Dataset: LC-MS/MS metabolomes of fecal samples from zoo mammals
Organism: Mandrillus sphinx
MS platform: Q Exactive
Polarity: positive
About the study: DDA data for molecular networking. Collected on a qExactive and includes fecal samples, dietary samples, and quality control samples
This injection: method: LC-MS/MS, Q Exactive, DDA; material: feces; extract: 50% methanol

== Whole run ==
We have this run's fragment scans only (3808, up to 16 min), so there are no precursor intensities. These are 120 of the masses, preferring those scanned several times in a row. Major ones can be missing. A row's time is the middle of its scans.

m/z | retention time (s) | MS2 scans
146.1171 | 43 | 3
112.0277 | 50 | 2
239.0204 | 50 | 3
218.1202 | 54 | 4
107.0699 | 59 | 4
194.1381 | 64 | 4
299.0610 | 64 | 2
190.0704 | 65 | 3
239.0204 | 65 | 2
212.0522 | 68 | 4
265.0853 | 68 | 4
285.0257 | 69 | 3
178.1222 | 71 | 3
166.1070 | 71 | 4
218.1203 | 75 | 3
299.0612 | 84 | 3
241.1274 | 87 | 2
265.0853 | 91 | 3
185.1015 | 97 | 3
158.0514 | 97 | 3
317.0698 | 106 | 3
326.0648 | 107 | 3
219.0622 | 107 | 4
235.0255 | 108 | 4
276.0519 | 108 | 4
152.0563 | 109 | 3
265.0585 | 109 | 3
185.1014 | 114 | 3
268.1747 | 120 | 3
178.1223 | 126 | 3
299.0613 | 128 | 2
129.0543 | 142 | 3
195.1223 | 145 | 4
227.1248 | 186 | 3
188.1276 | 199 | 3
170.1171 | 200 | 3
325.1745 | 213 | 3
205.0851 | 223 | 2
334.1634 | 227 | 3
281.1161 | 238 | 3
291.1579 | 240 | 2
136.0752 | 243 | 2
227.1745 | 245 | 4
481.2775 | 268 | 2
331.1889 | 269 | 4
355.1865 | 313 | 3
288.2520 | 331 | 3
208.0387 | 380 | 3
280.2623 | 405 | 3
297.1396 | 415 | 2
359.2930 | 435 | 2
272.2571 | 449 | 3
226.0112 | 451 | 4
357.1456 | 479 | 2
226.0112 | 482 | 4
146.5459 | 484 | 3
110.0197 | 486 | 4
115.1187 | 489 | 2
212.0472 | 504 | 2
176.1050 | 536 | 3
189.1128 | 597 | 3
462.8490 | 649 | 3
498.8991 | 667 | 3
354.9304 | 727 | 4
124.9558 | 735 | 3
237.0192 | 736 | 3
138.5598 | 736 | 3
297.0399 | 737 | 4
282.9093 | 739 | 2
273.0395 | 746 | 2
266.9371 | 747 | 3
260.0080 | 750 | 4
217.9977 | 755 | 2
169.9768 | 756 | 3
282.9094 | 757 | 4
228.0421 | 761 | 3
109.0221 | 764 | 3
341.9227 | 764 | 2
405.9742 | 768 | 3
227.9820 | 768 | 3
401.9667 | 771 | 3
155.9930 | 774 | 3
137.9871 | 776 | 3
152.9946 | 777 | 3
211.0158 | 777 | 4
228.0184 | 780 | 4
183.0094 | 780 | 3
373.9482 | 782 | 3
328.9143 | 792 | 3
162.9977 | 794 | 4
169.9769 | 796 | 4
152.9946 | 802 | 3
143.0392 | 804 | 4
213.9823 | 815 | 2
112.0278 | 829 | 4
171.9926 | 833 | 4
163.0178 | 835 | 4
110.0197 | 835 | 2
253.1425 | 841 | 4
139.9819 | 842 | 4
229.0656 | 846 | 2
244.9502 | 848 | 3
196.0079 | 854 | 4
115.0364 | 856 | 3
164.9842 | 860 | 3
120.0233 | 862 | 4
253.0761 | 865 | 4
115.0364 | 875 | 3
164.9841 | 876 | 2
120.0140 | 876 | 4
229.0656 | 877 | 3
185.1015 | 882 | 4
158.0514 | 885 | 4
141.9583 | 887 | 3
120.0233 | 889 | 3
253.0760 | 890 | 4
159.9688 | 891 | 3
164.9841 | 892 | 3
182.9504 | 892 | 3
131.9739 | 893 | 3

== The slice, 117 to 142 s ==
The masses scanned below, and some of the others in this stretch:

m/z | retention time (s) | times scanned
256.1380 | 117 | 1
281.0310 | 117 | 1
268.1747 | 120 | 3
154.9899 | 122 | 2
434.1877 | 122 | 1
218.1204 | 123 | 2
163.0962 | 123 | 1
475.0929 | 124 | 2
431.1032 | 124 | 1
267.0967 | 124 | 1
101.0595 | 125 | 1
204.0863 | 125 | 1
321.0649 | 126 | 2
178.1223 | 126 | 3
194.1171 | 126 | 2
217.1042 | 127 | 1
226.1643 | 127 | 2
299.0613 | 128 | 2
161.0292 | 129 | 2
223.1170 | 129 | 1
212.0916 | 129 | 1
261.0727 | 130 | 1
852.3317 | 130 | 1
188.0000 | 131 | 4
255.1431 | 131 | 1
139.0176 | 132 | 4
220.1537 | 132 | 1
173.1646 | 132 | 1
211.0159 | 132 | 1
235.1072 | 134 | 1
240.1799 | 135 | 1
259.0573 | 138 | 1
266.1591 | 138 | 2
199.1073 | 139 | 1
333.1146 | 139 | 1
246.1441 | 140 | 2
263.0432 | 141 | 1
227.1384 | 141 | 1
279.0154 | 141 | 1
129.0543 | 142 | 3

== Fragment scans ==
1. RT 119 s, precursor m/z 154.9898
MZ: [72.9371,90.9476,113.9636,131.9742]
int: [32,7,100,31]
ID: Likely inorganic or metal-containing ion.

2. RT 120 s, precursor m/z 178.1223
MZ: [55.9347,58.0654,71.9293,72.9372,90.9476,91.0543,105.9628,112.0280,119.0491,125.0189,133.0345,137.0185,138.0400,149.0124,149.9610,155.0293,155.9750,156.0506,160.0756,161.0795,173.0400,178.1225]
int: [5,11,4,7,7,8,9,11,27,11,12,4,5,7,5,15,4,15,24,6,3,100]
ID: Best ion formula, uncertain: C11H16NO+. A better scan would help confirm this.

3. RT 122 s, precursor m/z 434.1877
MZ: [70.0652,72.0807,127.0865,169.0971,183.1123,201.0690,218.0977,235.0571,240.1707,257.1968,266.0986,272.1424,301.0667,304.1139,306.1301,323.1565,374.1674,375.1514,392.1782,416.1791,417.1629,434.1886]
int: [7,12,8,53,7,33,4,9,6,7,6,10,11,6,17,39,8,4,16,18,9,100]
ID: Likely formula C17H31N5O4S2 ([M+H]+, ion C17H32N5O4S2+). A better scan would help confirm this.
Peaks: 434.1886 precursor; 417.1629 C17H29N4O4S2+ loss of NH3; 416.1791 C17H30N5O3S2+ loss of H2O; 392.1782 C15H30N5O3S2+ loss of C2H2O; 375.1514 C15H27N4O3S2+ loss of C2H5NO; 374.1674 C15H28N5O2S2+ loss of C2H4O2; 323.1565 C12H27N4O2S2+ loss of C5H5NO2; 306.1301 C12H24N3O2S2+ loss of C5H8N2O2; 304.1139 C12H22N3O2S2+ loss of C5H10N2O2; 301.0667 C12H17N2O3S2+ loss of C5H15N3O; 272.1424 C12H22N3O2S+ loss of C5H10N2O2S; 266.0986 C9H20N3O2S2+ loss of C8H12N2O2; 257.1968 C12H25N4O2+ loss of C5H7NO2S2; 240.1707 C12H22N3O2+ loss of C5H10N2O2S2; 183.1123 C9H15N2O2+; 169.0971 C8H13N2O2+; 127.0865 C6H11N2O+; 72.0807 C4H10N+; 70.0652 C4H8N+

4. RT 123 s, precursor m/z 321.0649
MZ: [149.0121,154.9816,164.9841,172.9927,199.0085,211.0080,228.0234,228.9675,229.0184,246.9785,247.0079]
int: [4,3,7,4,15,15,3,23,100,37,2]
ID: Probably not a sample metabolite as such: iron adduct ion, FeC15H18N2ONa+. A better scan would help confirm this.

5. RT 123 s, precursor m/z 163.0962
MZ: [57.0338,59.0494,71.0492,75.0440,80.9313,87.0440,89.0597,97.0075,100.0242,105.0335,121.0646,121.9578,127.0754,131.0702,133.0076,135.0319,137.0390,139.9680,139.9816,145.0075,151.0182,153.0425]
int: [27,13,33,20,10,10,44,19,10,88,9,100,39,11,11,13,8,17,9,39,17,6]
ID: Best ion formula, uncertain: C7H15O4+.

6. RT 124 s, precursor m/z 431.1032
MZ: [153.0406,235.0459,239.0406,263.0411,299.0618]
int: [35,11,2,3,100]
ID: Likely siloxane background ion.

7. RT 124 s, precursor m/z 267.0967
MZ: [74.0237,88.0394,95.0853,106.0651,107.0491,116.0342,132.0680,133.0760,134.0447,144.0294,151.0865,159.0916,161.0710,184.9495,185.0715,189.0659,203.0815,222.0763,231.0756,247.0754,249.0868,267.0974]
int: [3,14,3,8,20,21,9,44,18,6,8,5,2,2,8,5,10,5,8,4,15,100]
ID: Likely formula C12H14N2O5 ([M+H]+, ion C12H15N2O5+). Class: Carboxylic acids and derivatives.
Peaks: 267.0974 precursor; 249.0868 C12H13N2O4+ loss of H2O; 231.0756 C12H11N2O3+ loss of 2 H2O; 222.0763 C11H12NO4+ loss of CH3NO; 203.0815 C11H11N2O2+ loss of CH2O2 + H2O; 189.0659 C10H9N2O2+ loss of C2H6O3; 185.0715 C11H9N2O+; 161.0710 C9H9N2O+ loss of C3H6O4; 159.0916 C10H11N2+ loss of C2H4O5; 151.0865 C8H11N2O+ loss of C4H4O4; 144.0294 C5H6NO4+ loss of C7H9NO; 134.0447 C4H8NO4+ loss of C8H7NO; 133.0760 C8H9N2+ loss of C4H6O5; 132.0680 C8H8N2+•; 116.0342 C4H6NO3+ loss of C8H9NO2; 107.0491 C7H7O+ loss of C5H8N2O4; 106.0651 C7H8N+ loss of C5H7NO5; 95.0853 C7H11+ loss of C5H4N2O5; 88.0394 C3H6NO2+ loss of C9H9NO3; 74.0237 C2H4NO2+ loss of C10H11NO3

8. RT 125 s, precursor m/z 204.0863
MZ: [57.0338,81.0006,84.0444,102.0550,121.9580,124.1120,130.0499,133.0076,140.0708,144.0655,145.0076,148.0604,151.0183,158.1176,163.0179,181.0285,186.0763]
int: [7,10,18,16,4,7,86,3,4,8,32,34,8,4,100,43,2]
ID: Best ion formula, uncertain: C8H14NO5+. A better scan would help confirm this.

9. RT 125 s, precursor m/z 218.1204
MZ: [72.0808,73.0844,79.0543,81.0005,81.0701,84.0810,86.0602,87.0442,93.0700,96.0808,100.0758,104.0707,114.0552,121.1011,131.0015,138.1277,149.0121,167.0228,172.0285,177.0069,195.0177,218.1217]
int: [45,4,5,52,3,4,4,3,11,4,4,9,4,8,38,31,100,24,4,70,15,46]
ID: Best ion formula, uncertain: C10H20NO2S+. Much of the strong signal is not assigned to this ion.

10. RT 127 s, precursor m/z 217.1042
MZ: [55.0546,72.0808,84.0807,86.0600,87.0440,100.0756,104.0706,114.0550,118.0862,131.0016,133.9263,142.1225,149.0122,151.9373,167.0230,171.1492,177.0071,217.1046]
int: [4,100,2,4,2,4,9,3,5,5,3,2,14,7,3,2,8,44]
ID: Low-mass fragments fit 72.0808 C4H10N+. No confident formula. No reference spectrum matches.

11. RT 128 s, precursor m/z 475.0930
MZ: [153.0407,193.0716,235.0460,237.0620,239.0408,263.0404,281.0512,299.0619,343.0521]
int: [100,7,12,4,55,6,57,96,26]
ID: Mass differences fit C5H8O4 to 343.0521, C6H8O6 to 299.0619. No confident formula. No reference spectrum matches.

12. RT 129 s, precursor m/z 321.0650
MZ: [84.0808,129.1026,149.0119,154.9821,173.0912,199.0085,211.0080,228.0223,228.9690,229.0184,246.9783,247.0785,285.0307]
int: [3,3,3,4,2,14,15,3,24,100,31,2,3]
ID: Probably not a sample metabolite as such: iron adduct ion, FeC15H18N2ONa+. A better scan would help confirm this.

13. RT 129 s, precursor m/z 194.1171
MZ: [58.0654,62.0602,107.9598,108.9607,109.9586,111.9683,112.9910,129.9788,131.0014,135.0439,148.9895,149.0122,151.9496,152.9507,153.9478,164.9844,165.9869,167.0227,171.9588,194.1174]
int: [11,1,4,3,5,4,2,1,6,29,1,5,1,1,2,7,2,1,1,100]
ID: Best ion formula, uncertain: C11H16NO2+.
Peaks: 194.1174 precursor; 135.0439 C8H7O2+ loss of C3H9N; 58.0654 C3H8N+ loss of C8H8O2

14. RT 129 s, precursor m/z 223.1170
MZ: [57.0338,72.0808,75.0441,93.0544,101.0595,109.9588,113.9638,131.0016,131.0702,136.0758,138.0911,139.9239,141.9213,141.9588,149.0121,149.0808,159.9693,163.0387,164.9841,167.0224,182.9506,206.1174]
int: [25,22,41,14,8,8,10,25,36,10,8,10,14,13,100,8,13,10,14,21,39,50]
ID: Best ion formula, uncertain: C9H19O6+. This spectrum alone may not be enough to confirm it. Much of the strong signal is not assigned to this ion.

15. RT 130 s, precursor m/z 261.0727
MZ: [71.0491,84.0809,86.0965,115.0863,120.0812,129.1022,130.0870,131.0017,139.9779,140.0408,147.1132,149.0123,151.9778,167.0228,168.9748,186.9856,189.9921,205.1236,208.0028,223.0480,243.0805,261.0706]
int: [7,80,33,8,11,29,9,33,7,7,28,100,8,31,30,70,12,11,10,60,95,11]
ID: Low-mass fragments fit 129.1022 C6H13N2O+, 115.0863 C5H11N2O+, 71.0491 C4H7O+. No confident formula. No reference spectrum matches.

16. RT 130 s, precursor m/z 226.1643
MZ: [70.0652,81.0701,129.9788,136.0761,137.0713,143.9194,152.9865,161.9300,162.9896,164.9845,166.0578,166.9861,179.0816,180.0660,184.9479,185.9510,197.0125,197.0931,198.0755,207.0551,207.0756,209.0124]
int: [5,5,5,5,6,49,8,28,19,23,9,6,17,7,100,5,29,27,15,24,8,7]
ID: Low-mass fragments fit 81.0701 C6H9+. No confident formula. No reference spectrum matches.

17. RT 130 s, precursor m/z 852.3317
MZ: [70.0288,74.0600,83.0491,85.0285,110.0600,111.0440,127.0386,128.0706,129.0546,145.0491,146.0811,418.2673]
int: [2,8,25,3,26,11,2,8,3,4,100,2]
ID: Low-mass fragments fit 146.0811 C6H12NO3+, 128.0706 C6H10NO2+, 111.0440 C6H7O2+, 110.0600 C6H8NO+, 83.0491 C5H7O+, 74.0600 C3H8NO+. No confident formula. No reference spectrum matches.

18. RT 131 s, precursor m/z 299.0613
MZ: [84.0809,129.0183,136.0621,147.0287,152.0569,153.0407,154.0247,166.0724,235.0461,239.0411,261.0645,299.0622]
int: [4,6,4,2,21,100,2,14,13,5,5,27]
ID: Likely formula C10H10N4O7 ([M+H]+, ion C10H11N4O7+).
Peaks: 299.0622 precursor; 239.0411 C8H7N4O5+ loss of C2H4O2; 235.0461 C9H7N4O4+ loss of CH2O2 + H2O; 153.0407 C5H5N4O2+ loss of C5H6O5; 129.0183 C5H5O4+ loss of C5H6N4O3

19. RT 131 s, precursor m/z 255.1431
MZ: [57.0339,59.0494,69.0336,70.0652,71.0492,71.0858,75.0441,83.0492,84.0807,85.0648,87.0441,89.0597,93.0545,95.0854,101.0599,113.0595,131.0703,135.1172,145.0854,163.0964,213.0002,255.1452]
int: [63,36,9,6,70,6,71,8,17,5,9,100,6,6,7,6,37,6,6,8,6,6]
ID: Low-mass fragments fit 163.0964 C7H15O4+, 135.1172 C10H15+, 113.0595 C6H9O2+, 101.0599 C5H9O2+, 95.0854 C7H11+, 93.0545 C3H9O3+, 89.0597 C4H9O2+, 87.0441 C4H7O2+, 85.0648 C5H9O+, 84.0807 C5H10N+, 83.0492 C5H7O+, 75.0441 C3H7O2+, 71.0858 C5H11+, 71.0492 C4H7O+, 70.0652 C4H8N+, 69.0336 C4H5O+, 59.0494 C3H7O+, 57.0339 C3H5O+. Often a marker: 89.0597 (polyethylene glycol unit), 84.0807 (lysine or pipecolate immonium); isomers are possible. No confident formula. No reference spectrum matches.

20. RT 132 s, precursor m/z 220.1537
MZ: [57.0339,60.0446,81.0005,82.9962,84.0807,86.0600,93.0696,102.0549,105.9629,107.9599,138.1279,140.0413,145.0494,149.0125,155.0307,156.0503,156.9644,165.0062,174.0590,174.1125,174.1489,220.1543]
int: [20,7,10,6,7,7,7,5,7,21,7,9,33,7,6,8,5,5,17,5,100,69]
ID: The ion is C10H22NO4+.
Peaks: 220.1543 precursor; 174.1489 C9H20NO2+ loss of CH2O2; 174.1125 C8H16NO3+ loss of C2H6O; 138.1279 C9H16N+; 102.0549 C4H8NO2+ loss of C6H14O2; 93.0696 C7H9+; 86.0600 C4H8NO+ loss of C6H14O3; 84.0807 C5H10N+ loss of C5H12O4; 60.0446 C2H6NO+ loss of C8H16O3; 57.0339 C3H5O+ loss of C7H17NO3
Candidates for C10H18O4 [M+NH4]+, with the chance of each: 1,4-Butanediol diglycidyl ether, C(CCOCC1CO1)COCC1CO1: 0.10; other: 0.90

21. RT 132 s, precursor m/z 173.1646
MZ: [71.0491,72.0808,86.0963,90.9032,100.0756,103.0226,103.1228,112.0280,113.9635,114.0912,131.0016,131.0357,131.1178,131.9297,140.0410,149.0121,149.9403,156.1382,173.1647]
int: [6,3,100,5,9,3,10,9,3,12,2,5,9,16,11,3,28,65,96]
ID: Likely formula C9H20N2O ([M+H]+, ion C9H21N2O+).
Peaks: 173.1647 precursor; 156.1382 C9H18NO+ loss of NH3; 131.1178 C6H15N2O+ loss of C3H6; 114.0912 C6H12NO+ loss of C3H9N; 103.1228 C5H15N2+ loss of C4H6O; 100.0756 C5H10NO+ loss of C4H11N; 86.0963 C5H12N+ loss of C4H9NO; 71.0491 C4H7O+ loss of C5H14N2
Candidates for C9H20N2O [M+H]+, with the chance of each: N-(5-aminopentyl)butanamide, CCCC(=O)NCCCCCN (in silico): 0.11; N-(5-aminopentyl)-2-methylpropanamide, CC(C)C(=O)NCCCCCN: 0.05; other: 0.84

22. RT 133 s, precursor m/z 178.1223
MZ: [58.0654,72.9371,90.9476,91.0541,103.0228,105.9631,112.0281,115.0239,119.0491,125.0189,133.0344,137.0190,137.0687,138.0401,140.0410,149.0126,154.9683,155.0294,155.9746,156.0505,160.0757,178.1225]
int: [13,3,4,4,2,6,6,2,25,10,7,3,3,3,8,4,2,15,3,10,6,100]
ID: Best ion formula, uncertain: C11H16NO+.

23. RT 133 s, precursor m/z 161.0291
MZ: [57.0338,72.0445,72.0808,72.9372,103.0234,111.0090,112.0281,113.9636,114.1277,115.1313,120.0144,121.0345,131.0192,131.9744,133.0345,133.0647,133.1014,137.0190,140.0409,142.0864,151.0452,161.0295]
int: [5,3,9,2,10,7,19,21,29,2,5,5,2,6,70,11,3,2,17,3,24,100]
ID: Mass differences fit CO to 133.0345. No confident formula. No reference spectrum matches.

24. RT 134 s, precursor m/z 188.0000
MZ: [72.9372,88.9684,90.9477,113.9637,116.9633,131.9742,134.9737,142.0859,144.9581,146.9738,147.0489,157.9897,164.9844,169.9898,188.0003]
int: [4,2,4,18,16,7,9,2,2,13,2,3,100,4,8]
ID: Likely inorganic or metal-containing ion.

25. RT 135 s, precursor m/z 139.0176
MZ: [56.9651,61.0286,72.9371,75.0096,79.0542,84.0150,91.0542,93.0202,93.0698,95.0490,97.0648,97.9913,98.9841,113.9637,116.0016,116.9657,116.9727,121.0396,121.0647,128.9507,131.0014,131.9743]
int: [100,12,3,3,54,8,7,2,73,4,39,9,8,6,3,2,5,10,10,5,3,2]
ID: Probably not a sample metabolite as such: calcium adduct ion, CaC4H7N2O+. A better scan would help confirm this.

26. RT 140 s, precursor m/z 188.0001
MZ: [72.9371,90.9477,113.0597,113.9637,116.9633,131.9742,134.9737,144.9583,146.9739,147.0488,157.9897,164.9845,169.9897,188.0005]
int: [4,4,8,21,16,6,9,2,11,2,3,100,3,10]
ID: Likely inorganic or metal-containing ion.

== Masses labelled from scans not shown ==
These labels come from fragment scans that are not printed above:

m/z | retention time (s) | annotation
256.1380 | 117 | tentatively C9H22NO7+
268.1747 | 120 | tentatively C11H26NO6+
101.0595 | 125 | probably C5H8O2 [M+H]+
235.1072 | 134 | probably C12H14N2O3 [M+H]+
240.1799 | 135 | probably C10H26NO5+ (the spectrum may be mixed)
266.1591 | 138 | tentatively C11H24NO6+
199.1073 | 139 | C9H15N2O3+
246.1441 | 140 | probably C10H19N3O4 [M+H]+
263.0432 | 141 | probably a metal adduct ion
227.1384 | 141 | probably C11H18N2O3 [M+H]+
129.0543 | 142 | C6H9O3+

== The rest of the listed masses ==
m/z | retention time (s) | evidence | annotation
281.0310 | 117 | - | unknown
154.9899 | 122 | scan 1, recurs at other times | probably an inorganic or metal-containing ion (perhaps background, or a peak's tail)
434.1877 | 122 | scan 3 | probably C17H31N5O4S2 [M+H]+
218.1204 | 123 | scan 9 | tentatively C10H20NO2S+ (the spectrum may be mixed)
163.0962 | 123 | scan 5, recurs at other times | tentatively C7H15O4+ (perhaps background, or a peak's tail)
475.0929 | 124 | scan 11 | unknown
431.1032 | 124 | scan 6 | probably a siloxane background ion
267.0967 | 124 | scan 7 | probably C12H14N2O5 [M+H]+
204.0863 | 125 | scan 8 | tentatively C8H14NO5+
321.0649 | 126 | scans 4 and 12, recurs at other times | probably an iron adduct ion (perhaps background, or a peak's tail)
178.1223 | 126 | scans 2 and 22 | tentatively C11H16NO+
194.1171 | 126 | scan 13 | tentatively C11H16NO2+
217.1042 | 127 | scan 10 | unknown
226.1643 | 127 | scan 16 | unknown
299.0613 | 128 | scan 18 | probably C10H10N4O7 [M+H]+
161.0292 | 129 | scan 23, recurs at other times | unknown (perhaps background, or a peak's tail)
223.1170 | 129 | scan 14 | tentatively C9H19O6+ (the spectrum may be mixed)
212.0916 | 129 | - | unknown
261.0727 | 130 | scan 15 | unknown
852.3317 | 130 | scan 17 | unknown
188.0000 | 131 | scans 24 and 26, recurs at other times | probably an inorganic or metal-containing ion (perhaps background, or a peak's tail)
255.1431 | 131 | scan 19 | unknown
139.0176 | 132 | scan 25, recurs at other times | probably a calcium adduct ion (perhaps background, or a peak's tail)
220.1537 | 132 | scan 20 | C10H22NO4+
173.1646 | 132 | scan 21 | probably C9H20N2O [M+H]+
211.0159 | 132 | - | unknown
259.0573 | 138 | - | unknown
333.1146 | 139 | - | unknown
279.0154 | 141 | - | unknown